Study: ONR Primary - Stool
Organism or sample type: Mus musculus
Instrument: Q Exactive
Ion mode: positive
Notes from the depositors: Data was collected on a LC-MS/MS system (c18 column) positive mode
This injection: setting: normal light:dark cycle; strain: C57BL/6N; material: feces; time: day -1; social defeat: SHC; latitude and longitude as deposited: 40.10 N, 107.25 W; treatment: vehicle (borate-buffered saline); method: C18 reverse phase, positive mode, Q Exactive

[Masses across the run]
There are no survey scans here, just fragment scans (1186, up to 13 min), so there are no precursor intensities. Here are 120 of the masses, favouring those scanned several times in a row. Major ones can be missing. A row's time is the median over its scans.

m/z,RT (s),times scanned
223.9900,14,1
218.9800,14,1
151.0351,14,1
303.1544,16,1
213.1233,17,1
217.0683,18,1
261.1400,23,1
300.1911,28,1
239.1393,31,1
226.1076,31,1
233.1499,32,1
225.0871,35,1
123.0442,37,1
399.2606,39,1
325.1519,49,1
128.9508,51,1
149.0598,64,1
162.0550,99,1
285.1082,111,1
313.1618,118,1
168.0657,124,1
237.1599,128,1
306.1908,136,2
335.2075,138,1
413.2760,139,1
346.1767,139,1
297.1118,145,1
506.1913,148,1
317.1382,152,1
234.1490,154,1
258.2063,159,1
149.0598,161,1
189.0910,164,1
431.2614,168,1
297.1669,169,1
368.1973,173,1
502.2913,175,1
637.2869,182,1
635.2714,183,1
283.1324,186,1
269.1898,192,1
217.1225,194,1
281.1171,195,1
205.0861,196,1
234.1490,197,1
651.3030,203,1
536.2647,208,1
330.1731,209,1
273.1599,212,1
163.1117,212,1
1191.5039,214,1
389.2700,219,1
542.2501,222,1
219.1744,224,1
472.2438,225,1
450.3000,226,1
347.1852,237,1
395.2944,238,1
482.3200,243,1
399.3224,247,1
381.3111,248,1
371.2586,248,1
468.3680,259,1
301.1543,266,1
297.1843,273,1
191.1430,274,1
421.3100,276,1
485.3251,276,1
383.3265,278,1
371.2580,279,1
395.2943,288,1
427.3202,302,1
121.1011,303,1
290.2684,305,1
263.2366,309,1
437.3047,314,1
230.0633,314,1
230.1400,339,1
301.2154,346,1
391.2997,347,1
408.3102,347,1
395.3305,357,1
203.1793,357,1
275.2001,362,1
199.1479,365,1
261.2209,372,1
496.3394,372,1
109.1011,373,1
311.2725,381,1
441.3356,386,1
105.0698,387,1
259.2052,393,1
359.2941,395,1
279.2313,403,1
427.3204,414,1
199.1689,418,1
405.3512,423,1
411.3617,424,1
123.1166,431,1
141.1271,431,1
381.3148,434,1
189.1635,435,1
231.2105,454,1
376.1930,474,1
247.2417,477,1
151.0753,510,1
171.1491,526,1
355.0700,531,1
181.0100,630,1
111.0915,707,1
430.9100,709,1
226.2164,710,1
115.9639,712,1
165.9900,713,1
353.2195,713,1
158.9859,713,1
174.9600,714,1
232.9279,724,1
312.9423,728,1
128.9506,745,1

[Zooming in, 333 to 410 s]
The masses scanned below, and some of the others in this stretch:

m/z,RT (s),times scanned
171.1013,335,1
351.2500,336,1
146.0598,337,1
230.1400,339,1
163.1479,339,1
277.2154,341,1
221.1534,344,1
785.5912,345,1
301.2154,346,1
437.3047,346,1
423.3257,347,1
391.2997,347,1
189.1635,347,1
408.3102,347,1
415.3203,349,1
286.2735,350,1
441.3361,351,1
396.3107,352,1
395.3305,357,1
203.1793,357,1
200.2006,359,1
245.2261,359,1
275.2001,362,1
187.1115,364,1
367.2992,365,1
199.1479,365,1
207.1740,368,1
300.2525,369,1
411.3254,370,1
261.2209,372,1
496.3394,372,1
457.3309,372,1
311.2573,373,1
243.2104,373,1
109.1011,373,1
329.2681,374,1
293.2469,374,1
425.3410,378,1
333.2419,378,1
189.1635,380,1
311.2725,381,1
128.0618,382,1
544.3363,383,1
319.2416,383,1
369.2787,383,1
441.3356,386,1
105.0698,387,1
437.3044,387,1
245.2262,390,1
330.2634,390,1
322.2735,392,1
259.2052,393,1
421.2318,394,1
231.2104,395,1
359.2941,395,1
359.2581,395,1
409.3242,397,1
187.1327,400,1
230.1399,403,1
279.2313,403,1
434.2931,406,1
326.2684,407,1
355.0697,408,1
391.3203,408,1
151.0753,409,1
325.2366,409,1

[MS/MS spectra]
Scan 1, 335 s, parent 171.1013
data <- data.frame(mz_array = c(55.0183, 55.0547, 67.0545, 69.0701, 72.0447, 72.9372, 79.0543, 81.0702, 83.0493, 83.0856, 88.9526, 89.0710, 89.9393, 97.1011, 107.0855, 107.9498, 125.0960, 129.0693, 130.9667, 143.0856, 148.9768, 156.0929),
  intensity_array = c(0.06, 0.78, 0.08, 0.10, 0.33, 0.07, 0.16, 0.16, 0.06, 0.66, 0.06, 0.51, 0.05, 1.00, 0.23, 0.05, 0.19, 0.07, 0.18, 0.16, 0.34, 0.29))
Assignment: Composition C9H15O3+; not identified further. Likely class: Lactones.
Peaks:
55.0183 = C3H3O+ loss of C6H12O2
55.0547 = C4H7+ loss of C5H8O3
67.0545 = C5H7+ loss of C4H8O3
69.0701 = C5H9+ loss of C4H6O3
79.0543 = C6H7+ loss of C3H8O3
81.0702 = C6H9+ loss of C3H6O3
83.0493 = C5H7O+ loss of C4H8O2
83.0856 = C6H11+ loss of C3H4O3
97.1011 = C7H13+ loss of C2H2O3
107.0855 = C8H11+ loss of CH2O2 + H2O
125.0960 = C8H13O+ loss of CH2O2

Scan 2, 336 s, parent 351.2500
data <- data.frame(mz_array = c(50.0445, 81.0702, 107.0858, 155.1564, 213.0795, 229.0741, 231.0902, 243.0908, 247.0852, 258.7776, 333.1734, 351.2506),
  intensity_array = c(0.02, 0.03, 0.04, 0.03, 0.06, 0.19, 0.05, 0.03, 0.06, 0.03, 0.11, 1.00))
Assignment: Small ions: 107.0858 C8H11+, 81.0702 C6H9+.

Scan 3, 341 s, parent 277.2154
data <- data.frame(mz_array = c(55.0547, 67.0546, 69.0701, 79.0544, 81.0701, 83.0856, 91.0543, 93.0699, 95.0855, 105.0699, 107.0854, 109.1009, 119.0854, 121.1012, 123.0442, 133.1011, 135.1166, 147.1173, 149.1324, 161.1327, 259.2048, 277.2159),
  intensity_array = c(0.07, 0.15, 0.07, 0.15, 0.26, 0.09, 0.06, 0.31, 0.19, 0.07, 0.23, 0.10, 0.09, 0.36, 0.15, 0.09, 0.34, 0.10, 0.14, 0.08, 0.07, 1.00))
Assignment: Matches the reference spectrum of FA 18:3;O: C18H30O3, ion [M+H-H2O]+. The places of the oxygens and of any double bond are not determined. (fatty acid).
Peaks:
55.0547 = C4H7+
67.0546 = C5H7+
69.0701 = C5H9+
79.0544 = C6H7+ loss of C12H22O2
81.0701 = C6H9+ loss of C12H20O2
83.0856 = C6H11+ loss of C12H18O2
91.0543 = C7H7+ loss of C11H22O2
93.0699 = C7H9+ loss of C11H20O2
95.0855 = C7H11+ loss of C11H18O2
105.0699 = C8H9+ loss of C10H20O2
107.0854 = C8H11+ loss of C10H18O2
109.1009 = C8H13+ loss of C10H16O2
119.0854 = C9H11+ loss of C9H18O2
121.1012 = C9H13+ loss of C9H16O2
133.1011 = C10H13+ loss of C8H16O2
135.1166 = C10H15+ loss of C8H14O2
147.1173 = C11H15+ loss of C7H14O2
149.1324 = C11H17+ loss of C7H12O2
161.1327 = C12H17+ loss of C6H12O2
259.2048 = C18H27O+ loss of H2O
277.2159 = C18H29O2+ precursor

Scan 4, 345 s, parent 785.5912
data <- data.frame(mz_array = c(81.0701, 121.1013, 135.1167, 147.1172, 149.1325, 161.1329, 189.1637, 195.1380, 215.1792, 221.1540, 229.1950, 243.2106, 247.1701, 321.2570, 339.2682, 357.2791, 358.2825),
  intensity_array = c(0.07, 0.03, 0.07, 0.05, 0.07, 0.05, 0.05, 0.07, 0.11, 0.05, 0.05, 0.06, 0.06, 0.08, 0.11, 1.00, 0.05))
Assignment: Composition C48H81O8+; not identified further. Likely class: Steroids and steroid derivatives.
Peaks:
81.0701 = C6H9+
135.1167 = C10H15+
147.1172 = C11H15+
149.1325 = C11H17+
161.1329 = C12H17+
189.1637 = C14H21+
195.1380 = C12H19O2+
215.1792 = C16H23+
221.1540 = C14H21O2+
229.1950 = C17H25+
243.2106 = C18H27+
247.1701 = C16H23O2+
321.2570 = C24H33+
339.2682 = C24H35O+
357.2791 = C24H37O2+

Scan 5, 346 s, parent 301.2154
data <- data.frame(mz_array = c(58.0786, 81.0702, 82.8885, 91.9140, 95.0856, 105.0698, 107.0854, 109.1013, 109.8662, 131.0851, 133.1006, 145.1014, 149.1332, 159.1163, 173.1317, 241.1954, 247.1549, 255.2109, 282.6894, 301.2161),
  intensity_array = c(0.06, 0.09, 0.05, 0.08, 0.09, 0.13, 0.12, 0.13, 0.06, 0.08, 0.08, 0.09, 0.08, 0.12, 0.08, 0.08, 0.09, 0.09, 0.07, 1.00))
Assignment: Composition C20H29O2+; not identified further.
Peaks:
81.0702 = C6H9+
95.0856 = C7H11+
105.0698 = C8H9+ loss of C12H20O2
107.0854 = C8H11+ loss of C12H18O2
109.1013 = C8H13+ loss of C12H16O2
131.0851 = C10H11+ loss of C10H18O2
133.1006 = C10H13+ loss of C10H16O2
145.1014 = C11H13+ loss of C9H16O2
149.1332 = C11H17+ loss of C9H12O2
159.1163 = C12H15+ loss of C8H14O2
173.1317 = C13H17+ loss of C7H12O2
241.1954 = C18H25+ loss of C2H4O2
255.2109 = C19H27+ loss of CH2O2
301.2161 = C20H29O2+ precursor

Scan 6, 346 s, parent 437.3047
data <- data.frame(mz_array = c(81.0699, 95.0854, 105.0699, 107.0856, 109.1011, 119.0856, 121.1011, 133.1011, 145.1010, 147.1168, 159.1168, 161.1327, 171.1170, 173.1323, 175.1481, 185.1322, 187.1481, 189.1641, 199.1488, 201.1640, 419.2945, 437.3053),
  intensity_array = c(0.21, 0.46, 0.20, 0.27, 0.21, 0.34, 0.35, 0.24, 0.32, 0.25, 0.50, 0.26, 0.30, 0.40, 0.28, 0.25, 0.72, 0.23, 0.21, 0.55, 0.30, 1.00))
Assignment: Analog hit: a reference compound | C=C(C)C1CCC2(C(=O)O)CCC3(C)C(CCC4C5(C)CCC(=O)C(C)(C)C5C(O)CC43C)C12 | [M+H-H2O]+ | delta -16.0313 | -CH4. Ion formula C29H41O3+. Treat the relationship as a lead only.
Peaks:
81.0699 = C6H9+
105.0699 = C8H9+
107.0856 = C8H11+
109.1011 = C8H13+
119.0856 = C9H11+
121.1011 = C9H13+
133.1011 = C10H13+
145.1010 = C11H13+
147.1168 = C11H15+
159.1168 = C12H15+
161.1327 = C12H17+
171.1170 = C13H15+
173.1323 = C13H17+
175.1481 = C13H19+
185.1322 = C14H17+
187.1481 = C14H19+
189.1641 = C14H21+
199.1488 = C15H19+
201.1640 = C15H21+
437.3053 = C29H41O3+ precursor

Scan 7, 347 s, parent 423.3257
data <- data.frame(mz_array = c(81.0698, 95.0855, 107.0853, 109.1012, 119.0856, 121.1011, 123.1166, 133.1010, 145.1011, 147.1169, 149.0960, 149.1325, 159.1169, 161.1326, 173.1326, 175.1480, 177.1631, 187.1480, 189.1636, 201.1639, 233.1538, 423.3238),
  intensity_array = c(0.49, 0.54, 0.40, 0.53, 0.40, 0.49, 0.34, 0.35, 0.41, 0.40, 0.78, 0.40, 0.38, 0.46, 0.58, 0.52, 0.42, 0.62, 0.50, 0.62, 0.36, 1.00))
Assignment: Composition C29H43O2+; not identified further.
Peaks:
81.0698 = C6H9+
95.0855 = C7H11+
107.0853 = C8H11+
109.1012 = C8H13+
119.0856 = C9H11+
121.1011 = C9H13+
123.1166 = C9H15+
133.1010 = C10H13+
145.1011 = C11H13+
147.1169 = C11H15+
149.0960 = C10H13O+
149.1325 = C11H17+
159.1169 = C12H15+
161.1326 = C12H17+
173.1326 = C13H17+
175.1480 = C13H19+
177.1631 = C13H21+
187.1480 = C14H19+
189.1636 = C14H21+
201.1639 = C15H21+
233.1538 = C15H21O2+ loss of C14H22
423.3238 = C29H43O2+ precursor

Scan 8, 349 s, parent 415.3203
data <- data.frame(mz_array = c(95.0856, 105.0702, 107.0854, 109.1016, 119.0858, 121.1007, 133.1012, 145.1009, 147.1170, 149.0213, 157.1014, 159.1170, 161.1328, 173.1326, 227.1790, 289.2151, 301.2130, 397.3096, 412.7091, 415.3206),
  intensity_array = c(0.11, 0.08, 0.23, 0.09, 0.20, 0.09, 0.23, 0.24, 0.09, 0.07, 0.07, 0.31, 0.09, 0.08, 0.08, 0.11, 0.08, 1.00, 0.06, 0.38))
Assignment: [M+H-2H2O]+ of C27H46O5; a weak lead is trihydroxycholestanoic acid, CC(CCCC(C)C1CCC2C3C(O)CC4CC(O)CCC4(C)C3CC(O)C12C)C(=O)O or something close to it. Likely class: Steroids and steroid derivatives.
Structure candidates for C27H46O5 [M+H-2H2O]+, most likely first:
0.08 trihydroxycholestanoic acid, CC(CCCC(C)C1CCC2C3C(O)CC4CC(O)CCC4(C)C3CC(O)C12C)C(=O)O
0.03 CCC1C(O)C2C(CC(O)C3(C)C(C(C)CC(C)C(=O)O)CCC23)C2(C)CCC(O)CC12
0.89 other
Peaks:
95.0856 = C7H11+
105.0702 = C8H9+
107.0854 = C8H11+
109.1016 = C8H13+
119.0858 = C9H11+
121.1007 = C9H13+
133.1012 = C10H13+
145.1009 = C11H13+
147.1170 = C11H15+
157.1014 = C12H13+
159.1170 = C12H15+
161.1328 = C12H17+
173.1326 = C13H17+
227.1790 = C17H23+ loss of C10H20O3
289.2151 = C19H29O2+ loss of C8H14O
397.3096 = C27H41O2+ loss of H2O
415.3206 = C27H43O3+ precursor

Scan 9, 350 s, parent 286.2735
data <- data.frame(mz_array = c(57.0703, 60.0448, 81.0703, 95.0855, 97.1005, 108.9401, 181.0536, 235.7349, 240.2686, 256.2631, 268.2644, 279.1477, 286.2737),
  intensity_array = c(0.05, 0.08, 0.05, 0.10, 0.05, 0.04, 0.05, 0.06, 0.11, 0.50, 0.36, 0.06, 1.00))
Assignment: Likely formula C17H35NO2 ([M+H]+, ion C17H36NO2+).
Structure candidates for C17H35NO2 [M+H]+, most likely first:
0.14 3-dehydro-15-methylhexadecasphinganine, CC(C)CCCCCCCCCCCC(=O)C(N)CO
0.04 2-amino-1-hydroxyheptadecan-3-one, CCCCCCCCCCCCCCC(=O)C(N)CO
0.82 other
Peaks:
57.0703 = C4H9+
60.0448 = C2H6NO+
81.0703 = C6H9+
95.0855 = C7H11+
97.1005 = C7H13+ loss of C10H23NO2
240.2686 = C16H34N+ loss of CH2O2
256.2631 = C16H34NO+ loss of CH2O
268.2644 = C17H34NO+ loss of H2O
286.2737 = C17H36NO2+ precursor

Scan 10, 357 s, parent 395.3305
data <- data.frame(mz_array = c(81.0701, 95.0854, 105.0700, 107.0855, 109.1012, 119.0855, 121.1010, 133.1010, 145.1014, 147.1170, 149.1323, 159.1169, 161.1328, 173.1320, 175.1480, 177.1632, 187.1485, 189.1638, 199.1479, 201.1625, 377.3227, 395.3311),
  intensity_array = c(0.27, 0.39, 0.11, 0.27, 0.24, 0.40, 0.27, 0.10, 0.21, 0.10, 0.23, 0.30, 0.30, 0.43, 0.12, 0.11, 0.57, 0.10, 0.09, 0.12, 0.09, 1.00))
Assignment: Composition C28H43O+; not identified further.
Peaks:
81.0701 = C6H9+
95.0854 = C7H11+
105.0700 = C8H9+
107.0855 = C8H11+
109.1012 = C8H13+
119.0855 = C9H11+
121.1010 = C9H13+
133.1010 = C10H13+
145.1014 = C11H13+
147.1170 = C11H15+
149.1323 = C11H17+
159.1169 = C12H15+
161.1328 = C12H17+
173.1320 = C13H17+
175.1480 = C13H19+
177.1632 = C13H21+
187.1485 = C14H19+
189.1638 = C14H21+
199.1479 = C15H19+ loss of C13H24O
395.3311 = C28H43O+ precursor

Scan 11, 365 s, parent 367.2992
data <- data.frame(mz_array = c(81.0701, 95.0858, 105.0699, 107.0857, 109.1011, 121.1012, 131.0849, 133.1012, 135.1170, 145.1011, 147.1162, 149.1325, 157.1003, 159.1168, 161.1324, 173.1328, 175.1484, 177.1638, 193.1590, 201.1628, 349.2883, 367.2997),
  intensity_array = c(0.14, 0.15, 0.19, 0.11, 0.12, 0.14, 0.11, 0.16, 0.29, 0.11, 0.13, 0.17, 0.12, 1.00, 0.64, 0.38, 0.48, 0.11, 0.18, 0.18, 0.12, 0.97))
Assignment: Composition C26H39O+; not identified further.
Peaks:
81.0701 = C6H9+
95.0858 = C7H11+
105.0699 = C8H9+
107.0857 = C8H11+
109.1011 = C8H13+
121.1012 = C9H13+
131.0849 = C10H11+
133.1012 = C10H13+
135.1170 = C10H15+
145.1011 = C11H13+
147.1162 = C11H15+
149.1325 = C11H17+
157.1003 = C12H13+
159.1168 = C12H15+
161.1324 = C12H17+
173.1328 = C13H17+ loss of C13H22O
175.1484 = C13H19+ loss of C13H20O
177.1638 = C13H21+ loss of C13H18O
193.1590 = C13H21O+ loss of C13H18
349.2883 = C26H37+ loss of H2O
367.2997 = C26H39O+ precursor

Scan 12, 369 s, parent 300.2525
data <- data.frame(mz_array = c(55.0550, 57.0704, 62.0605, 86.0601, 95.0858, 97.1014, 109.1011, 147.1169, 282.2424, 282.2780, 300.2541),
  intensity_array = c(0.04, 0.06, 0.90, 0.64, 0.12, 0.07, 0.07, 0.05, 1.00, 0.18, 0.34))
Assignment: Likely formula C17H33NO3 ([M+H]+, ion C17H34NO3+).
Structure candidates for C17H33NO3 [M+H]+, most likely first:
0.06 CCCCCCCCCCCCC(=O)CC(=O)NCCO (in silico)
0.03 2-[methyl(tetradecanoyl)amino]acetic acid, CCCCCCCCCCCCCC(=O)N(C)CC(=O)O
0.03 CCCCC(=O)CCCCCCCCCC(=O)NCCO (in silico)
0.88 other
Peaks:
57.0704 = C4H9+
62.0605 = C2H8NO+
86.0601 = C4H8NO+
95.0858 = C7H11+
97.1014 = C7H13+
109.1011 = C8H13+ loss of C9H21NO3
147.1169 = C11H15+
282.2424 = C17H32NO2+ loss of H2O
300.2541 = C17H34NO3+ precursor

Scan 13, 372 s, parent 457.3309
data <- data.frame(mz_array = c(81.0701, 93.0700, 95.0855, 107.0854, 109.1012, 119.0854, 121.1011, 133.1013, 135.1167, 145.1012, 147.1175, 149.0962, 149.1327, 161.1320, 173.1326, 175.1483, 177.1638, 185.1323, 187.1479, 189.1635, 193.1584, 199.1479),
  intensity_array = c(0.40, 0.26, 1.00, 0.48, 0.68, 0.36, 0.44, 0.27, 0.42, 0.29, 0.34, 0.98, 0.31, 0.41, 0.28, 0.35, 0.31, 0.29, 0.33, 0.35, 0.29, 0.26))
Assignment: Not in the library, but it fragments like Betulonic acid (C=C(C)C1CCC2(C(=O)O)CCC3(C)C(CCC4C5(C)CCC(=O)C(C)(C)C5CCC43C)C12) offset by +1.9793 = +O -CH2. Formula C29H44O4, [M+H]+. The link is tentative.
Peaks:
81.0701 = C6H9+
93.0700 = C7H9+
95.0855 = C7H11+
107.0854 = C8H11+
109.1012 = C8H13+
119.0854 = C9H11+
121.1011 = C9H13+
133.1013 = C10H13+
135.1167 = C10H15+
145.1012 = C11H13+
147.1175 = C11H15+
149.0962 = C10H13O+
149.1327 = C11H17+
161.1320 = C12H17+
173.1326 = C13H17+
175.1483 = C13H19+
177.1638 = C13H21+
185.1323 = C14H17+
187.1479 = C14H19+
189.1635 = C14H21+
193.1584 = C13H21O+

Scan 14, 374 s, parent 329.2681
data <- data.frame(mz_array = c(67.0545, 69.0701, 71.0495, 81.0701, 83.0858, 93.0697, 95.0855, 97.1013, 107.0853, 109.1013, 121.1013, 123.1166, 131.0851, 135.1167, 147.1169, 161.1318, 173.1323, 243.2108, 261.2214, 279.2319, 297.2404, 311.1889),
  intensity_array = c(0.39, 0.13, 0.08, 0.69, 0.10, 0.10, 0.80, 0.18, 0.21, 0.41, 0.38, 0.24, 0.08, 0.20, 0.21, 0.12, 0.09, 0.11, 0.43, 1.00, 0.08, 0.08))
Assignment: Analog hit: 8-hydroxy-8-(3-octyloxiran-2-yl)octanoic acid | CCCCCCCCC1OC1C(O)CCCCCCC(=O)O | [M+H]+ | delta +14.0157 | +CH2. Ion C19H37O4+, neutral C19H36O4. The scaffold is a hypothesis.
Peaks:
81.0701 = C6H9+
83.0858 = C6H11+
93.0697 = C7H9+
95.0855 = C7H11+
97.1013 = C7H13+
107.0853 = C8H11+
109.1013 = C8H13+
121.1013 = C9H13+
123.1166 = C9H15+
131.0851 = C10H11+
135.1167 = C10H15+
147.1169 = C11H15+
161.1318 = C12H17+
173.1323 = C13H17+
243.2108 = C18H27+
261.2214 = C18H29O+
279.2319 = C18H31O2+

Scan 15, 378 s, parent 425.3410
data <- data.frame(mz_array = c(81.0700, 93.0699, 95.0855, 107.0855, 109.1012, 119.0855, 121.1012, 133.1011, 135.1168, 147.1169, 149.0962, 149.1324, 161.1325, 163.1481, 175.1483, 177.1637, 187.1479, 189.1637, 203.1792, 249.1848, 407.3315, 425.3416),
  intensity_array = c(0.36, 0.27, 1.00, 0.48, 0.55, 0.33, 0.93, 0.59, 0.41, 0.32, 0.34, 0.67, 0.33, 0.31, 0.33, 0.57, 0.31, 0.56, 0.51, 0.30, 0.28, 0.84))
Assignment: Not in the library, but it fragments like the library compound (CC(=CCCC(C)C1CCC2(C)C3=CCC4C(C)(C)C(=O)CCC4(C)C3CCC12C)C(=O)O) offset by -30.0106 = -CH2O. Likely C29H44O2, observed as [M+H]+. The formula is firmer than the structure.
Peaks:
81.0700 = C6H9+
93.0699 = C7H9+
95.0855 = C7H11+
107.0855 = C8H11+
109.1012 = C8H13+
119.0855 = C9H11+
121.1012 = C9H13+
133.1011 = C10H13+
135.1168 = C10H15+
147.1169 = C11H15+
149.0962 = C10H13O+
149.1324 = C11H17+
161.1325 = C12H17+
163.1481 = C12H19+
175.1483 = C13H19+
177.1637 = C13H21+
187.1479 = C14H19+
189.1637 = C14H21+
203.1792 = C15H23+
249.1848 = C16H25O2+ loss of C13H20
407.3315 = C29H43O+ loss of H2O
425.3416 = C29H45O2+ precursor

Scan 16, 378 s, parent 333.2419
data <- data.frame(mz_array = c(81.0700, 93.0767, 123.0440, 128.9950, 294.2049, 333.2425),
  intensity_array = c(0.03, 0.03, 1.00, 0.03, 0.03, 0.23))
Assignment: Composition C21H33O3+; not identified further.
Structure candidates for C21H32O3 [M+H]+, most likely first:
0.16 CC1(C)CCCC2(C)C1CCC(C)(O)C2Cc1ccc(O)c(O)c1
0.11 CC1(C)CCCC2(C)C1CCC(C)(O)C2Cc1cc(O)ccc1O
0.03 14-(2,5-dihydroxyphenyl)-2-methyltetradec-1-en-3-one, C=C(C)C(=O)CCCCCCCCCCCc1cc(O)ccc1O
0.70 other
Peaks:
123.0440 = C7H7O2+
333.2425 = C21H33O3+ precursor

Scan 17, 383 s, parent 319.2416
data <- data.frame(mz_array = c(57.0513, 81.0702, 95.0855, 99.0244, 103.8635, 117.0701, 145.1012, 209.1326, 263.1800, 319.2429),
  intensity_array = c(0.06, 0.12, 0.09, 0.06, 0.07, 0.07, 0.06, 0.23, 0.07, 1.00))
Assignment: Best ion formula, uncertain: C24H31+. This ion alone may not settle the call.
Peaks:
81.0702 = C6H9+
95.0855 = C7H11+
117.0701 = C9H9+
145.1012 = C11H13+ loss of C13H18
209.1326 = C16H17+ loss of C8H14
263.1800 = C20H23+ loss of C4H8
319.2429 = C24H31+ precursor

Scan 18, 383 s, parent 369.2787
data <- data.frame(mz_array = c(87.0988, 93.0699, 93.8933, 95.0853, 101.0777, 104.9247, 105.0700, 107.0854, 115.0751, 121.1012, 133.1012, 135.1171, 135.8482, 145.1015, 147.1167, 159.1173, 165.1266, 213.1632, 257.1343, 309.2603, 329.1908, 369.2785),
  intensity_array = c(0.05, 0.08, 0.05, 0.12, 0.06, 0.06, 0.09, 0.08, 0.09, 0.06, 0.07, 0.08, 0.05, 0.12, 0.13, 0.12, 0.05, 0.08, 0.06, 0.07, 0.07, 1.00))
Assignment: Likely formula C25H36O2 ([M+H]+, ion C25H37O2+).
Structure candidates for C25H36O2 [M+H]+, most likely first:
0.32 Variecolin, C=C(C)C1CCC2(C)CCC3(C)CC4C(C)CC(=O)C4C(C=O)=CCC3C12
0.68 other
Peaks:
93.0699 = C7H9+
95.0853 = C7H11+
105.0700 = C8H9+
107.0854 = C8H11+
115.0751 = C6H11O2+
121.1012 = C9H13+
133.1012 = C10H13+
135.1171 = C10H15+
145.1015 = C11H13+
147.1167 = C11H15+
159.1173 = C12H15+
165.1266 = C11H17O+
213.1632 = C16H21+ loss of C9H16O2
369.2785 = C25H37O2+ precursor

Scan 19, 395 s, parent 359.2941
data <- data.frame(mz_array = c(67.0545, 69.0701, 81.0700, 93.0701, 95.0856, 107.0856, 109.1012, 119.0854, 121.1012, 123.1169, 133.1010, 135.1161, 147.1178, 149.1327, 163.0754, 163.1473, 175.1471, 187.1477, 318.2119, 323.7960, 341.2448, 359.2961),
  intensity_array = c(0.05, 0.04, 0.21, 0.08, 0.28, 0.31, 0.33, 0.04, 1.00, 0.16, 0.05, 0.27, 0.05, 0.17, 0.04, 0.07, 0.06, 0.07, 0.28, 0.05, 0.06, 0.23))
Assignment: Composition C24H39O2+; not identified further. Likely class: Steroids and steroid derivatives.
Peaks:
67.0545 = C5H7+
69.0701 = C5H9+
81.0700 = C6H9+
93.0701 = C7H9+
95.0856 = C7H11+
107.0856 = C8H11+
109.1012 = C8H13+
119.0854 = C9H11+
121.1012 = C9H13+
123.1169 = C9H15+
133.1010 = C10H13+
135.1161 = C10H15+
147.1178 = C11H15+
149.1327 = C11H17+
163.0754 = C10H11O2+ loss of C14H28
163.1473 = C12H19+ loss of C12H20O2
187.1477 = C14H19+ loss of C10H20O2
359.2961 = C24H39O2+ precursor

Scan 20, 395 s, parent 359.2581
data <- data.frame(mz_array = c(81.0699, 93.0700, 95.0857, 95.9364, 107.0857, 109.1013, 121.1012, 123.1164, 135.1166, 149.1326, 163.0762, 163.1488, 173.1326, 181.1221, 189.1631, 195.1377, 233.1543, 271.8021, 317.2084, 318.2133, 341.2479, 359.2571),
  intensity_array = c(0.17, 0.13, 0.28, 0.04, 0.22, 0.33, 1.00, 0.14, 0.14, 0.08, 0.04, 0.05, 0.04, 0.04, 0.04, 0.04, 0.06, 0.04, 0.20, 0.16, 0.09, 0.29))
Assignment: Composition C23H35O3+; not identified further. Likely class: Steroids and steroid derivatives.
Peaks:
81.0699 = C6H9+
93.0700 = C7H9+
95.0857 = C7H11+
107.0857 = C8H11+
109.1013 = C8H13+
121.1012 = C9H13+
123.1164 = C9H15+
135.1166 = C10H15+
149.1326 = C11H17+
163.0762 = C10H11O2+ loss of C13H24O
163.1488 = C12H19+ loss of C11H16O3
173.1326 = C13H17+ loss of C10H18O3
189.1631 = C14H21+ loss of C9H14O3
195.1377 = C12H19O2+ loss of C11H16O
233.1543 = C15H21O2+ loss of C8H14O
341.2479 = C23H33O2+ loss of H2O
359.2571 = C23H35O3+ precursor

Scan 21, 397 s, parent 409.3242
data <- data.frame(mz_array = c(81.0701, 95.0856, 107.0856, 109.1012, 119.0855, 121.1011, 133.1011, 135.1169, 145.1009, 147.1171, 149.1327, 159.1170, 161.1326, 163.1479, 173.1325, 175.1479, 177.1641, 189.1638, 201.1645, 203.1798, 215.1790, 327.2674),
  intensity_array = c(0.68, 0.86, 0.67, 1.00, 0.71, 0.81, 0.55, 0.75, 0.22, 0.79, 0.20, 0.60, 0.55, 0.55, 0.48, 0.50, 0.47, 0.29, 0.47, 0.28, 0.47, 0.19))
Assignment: Small ions: 173.1325 C13H17+, 163.1479 C12H19+, 161.1326 C12H17+, 159.1170 C12H15+, 149.1327 C11H17+, 147.1171 C11H15+, 145.1009 C11H13+, 135.1169 C10H15+, 133.1011 C10H13+, 121.1011 C9H13+, 119.0855 C9H11+, 109.1012 C8H13+, 107.0856 C8H11+, 95.0856 C7H11+, 81.0701 C6H9+. Formula candidates: C24H45N2OS+ 0.14.

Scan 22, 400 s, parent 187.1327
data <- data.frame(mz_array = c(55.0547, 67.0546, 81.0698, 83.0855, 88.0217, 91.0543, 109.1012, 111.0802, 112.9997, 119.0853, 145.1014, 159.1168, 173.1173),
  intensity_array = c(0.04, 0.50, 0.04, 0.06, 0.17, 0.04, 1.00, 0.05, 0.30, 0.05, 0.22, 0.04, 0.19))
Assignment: Likely formula C10H18O3 ([M+H]+, ion C10H19O3+).
Structure candidates for C10H18O3 [M+H]+, most likely first:
0.33 Methyl 9-oxononanoate, COC(=O)CCCCCCCC=O
0.67 other
Peaks:
67.0546 = C5H7+ loss of C5H12O3
81.0698 = C6H9+ loss of C4H10O3
83.0855 = C6H11+ loss of C4H8O3
109.1012 = C8H13+ loss of C2H6O3
111.0802 = C7H11O+ loss of C3H8O2
119.0853 = C9H11+
173.1173 = C9H17O3+ loss of CH2

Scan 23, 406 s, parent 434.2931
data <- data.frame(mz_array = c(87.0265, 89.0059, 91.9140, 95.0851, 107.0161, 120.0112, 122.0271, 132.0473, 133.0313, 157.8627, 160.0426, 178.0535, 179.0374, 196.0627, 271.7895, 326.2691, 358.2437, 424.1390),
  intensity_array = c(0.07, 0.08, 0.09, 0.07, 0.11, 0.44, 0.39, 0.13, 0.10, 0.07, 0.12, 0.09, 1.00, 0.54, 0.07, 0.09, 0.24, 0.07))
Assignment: Likely formula C22H43NO5S ([M+H]+, ion C22H44NO5S+). Likely class: Carboxylic acids and derivatives.
Structure candidates for C22H43NO5S [M+H]+, most likely first:
0.50 CCCCCCCCCCCCCCCC(=O)NC(CSCC(O)CO)C(=O)O
0.09 CCCCCCCCCCCCCCCC(=O)NC(CSC(CO)CO)C(=O)O
0.41 other
Peaks:
87.0265 = C4H7S+
89.0059 = C3H5OS+
95.0851 = C7H11+
107.0161 = C3H7O2S+
120.0112 = C3H6NO2S+
122.0271 = C3H8NO2S+
132.0473 = C5H10NOS+
133.0313 = C5H9O2S+
160.0426 = C6H10NO2S+
178.0535 = C6H12NO3S+
179.0374 = C6H11O4S+
326.2691 = C19H36NO3+ loss of C3H8O2S

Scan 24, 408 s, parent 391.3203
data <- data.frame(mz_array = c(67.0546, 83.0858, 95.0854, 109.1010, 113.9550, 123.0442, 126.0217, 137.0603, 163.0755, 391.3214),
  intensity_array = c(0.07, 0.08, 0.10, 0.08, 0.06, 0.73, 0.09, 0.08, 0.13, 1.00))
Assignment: Best ion formula, uncertain: C25H43O3+.
Structure candidates for C25H42O3 [M+H]+, most likely first:
0.13 1-(3,5-dihydroxyphenyl)nonadecan-2-one, CCCCCCCCCCCCCCCCCC(=O)Cc1cc(O)cc(O)c1
0.07 OCCCCCCCCC=CCCCCCCCCCc1cc(O)cc(O)c1 (in silico)
0.03 2-[(Z,2S)-2-hydroxynonadec-14-enyl]benzene-1,4-diol, CCCCC=CCCCCCCCCCCCC(O)Cc1cc(O)ccc1O
0.77 other
Peaks:
67.0546 = C5H7+
83.0858 = C6H11+
95.0854 = C7H11+
109.1010 = C8H13+
123.0442 = C7H7O2+
137.0603 = C8H9O2+
163.0755 = C10H11O2+
391.3214 = C25H43O3+ precursor

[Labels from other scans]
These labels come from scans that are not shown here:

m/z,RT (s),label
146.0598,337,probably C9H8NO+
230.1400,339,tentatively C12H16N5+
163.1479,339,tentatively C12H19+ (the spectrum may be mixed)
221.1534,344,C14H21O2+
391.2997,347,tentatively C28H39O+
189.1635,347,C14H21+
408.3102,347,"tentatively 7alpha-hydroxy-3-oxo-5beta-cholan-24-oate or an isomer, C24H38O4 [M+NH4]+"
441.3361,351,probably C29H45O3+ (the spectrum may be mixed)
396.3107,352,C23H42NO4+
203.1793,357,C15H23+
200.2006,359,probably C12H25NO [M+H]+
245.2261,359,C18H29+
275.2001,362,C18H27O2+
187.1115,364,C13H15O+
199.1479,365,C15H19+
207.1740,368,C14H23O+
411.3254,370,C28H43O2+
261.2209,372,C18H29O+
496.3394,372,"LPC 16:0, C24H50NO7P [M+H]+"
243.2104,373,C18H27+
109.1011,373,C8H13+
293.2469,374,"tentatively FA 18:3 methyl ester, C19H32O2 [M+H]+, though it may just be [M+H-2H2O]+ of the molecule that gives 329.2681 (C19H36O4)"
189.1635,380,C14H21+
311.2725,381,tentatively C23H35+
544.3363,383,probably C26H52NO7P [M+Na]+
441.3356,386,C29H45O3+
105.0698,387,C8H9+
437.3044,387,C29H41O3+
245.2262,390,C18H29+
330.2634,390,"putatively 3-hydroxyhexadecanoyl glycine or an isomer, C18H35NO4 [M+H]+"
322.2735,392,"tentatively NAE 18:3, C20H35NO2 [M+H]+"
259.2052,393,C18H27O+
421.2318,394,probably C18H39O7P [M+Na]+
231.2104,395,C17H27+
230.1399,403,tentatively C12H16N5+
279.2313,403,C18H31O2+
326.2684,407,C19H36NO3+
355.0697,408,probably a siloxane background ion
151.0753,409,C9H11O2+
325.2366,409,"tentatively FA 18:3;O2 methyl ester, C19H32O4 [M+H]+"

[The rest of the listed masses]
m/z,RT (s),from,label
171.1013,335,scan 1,C9H15O3+
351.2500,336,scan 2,not assigned
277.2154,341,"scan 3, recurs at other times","putatively FA 18:3;O, C18H30O3 [M+H-H2O]+ (perhaps background, or a peak's tail)"
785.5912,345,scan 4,C48H81O8+
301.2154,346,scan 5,C20H29O2+
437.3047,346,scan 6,C29H41O3+
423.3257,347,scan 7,C29H43O2+
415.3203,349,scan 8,"tentatively trihydroxycholestanoic acid or an isomer, C27H46O5 [M+H-2H2O]+"
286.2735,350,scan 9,probably C17H35NO2 [M+H]+
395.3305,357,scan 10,C28H43O+
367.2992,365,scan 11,C26H39O+
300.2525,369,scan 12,probably C17H33NO3 [M+H]+
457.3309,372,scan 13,probably C29H44O4 [M+H]+
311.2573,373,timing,probably [M+H-H2O]+ of the molecule that gives 329.2681 (C19H36O4)
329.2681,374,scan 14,probably C19H36O4 [M+H]+
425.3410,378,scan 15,probably C29H44O2 [M+H]+
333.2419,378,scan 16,C21H33O3+
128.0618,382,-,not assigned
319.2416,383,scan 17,tentatively C24H31+
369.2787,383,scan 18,probably C25H36O2 [M+H]+
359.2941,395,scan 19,C24H39O2+
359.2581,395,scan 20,C23H35O3+
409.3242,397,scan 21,not assigned
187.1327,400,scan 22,probably C10H18O3 [M+H]+
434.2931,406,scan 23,probably C22H43NO5S [M+H]+
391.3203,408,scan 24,tentatively C25H43O3+

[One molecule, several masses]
- At 374 s, 2 masses probably come from one molecule, C19H36O4: 329.2681 [M+H]+ and 311.2573 [M+H-H2O]+.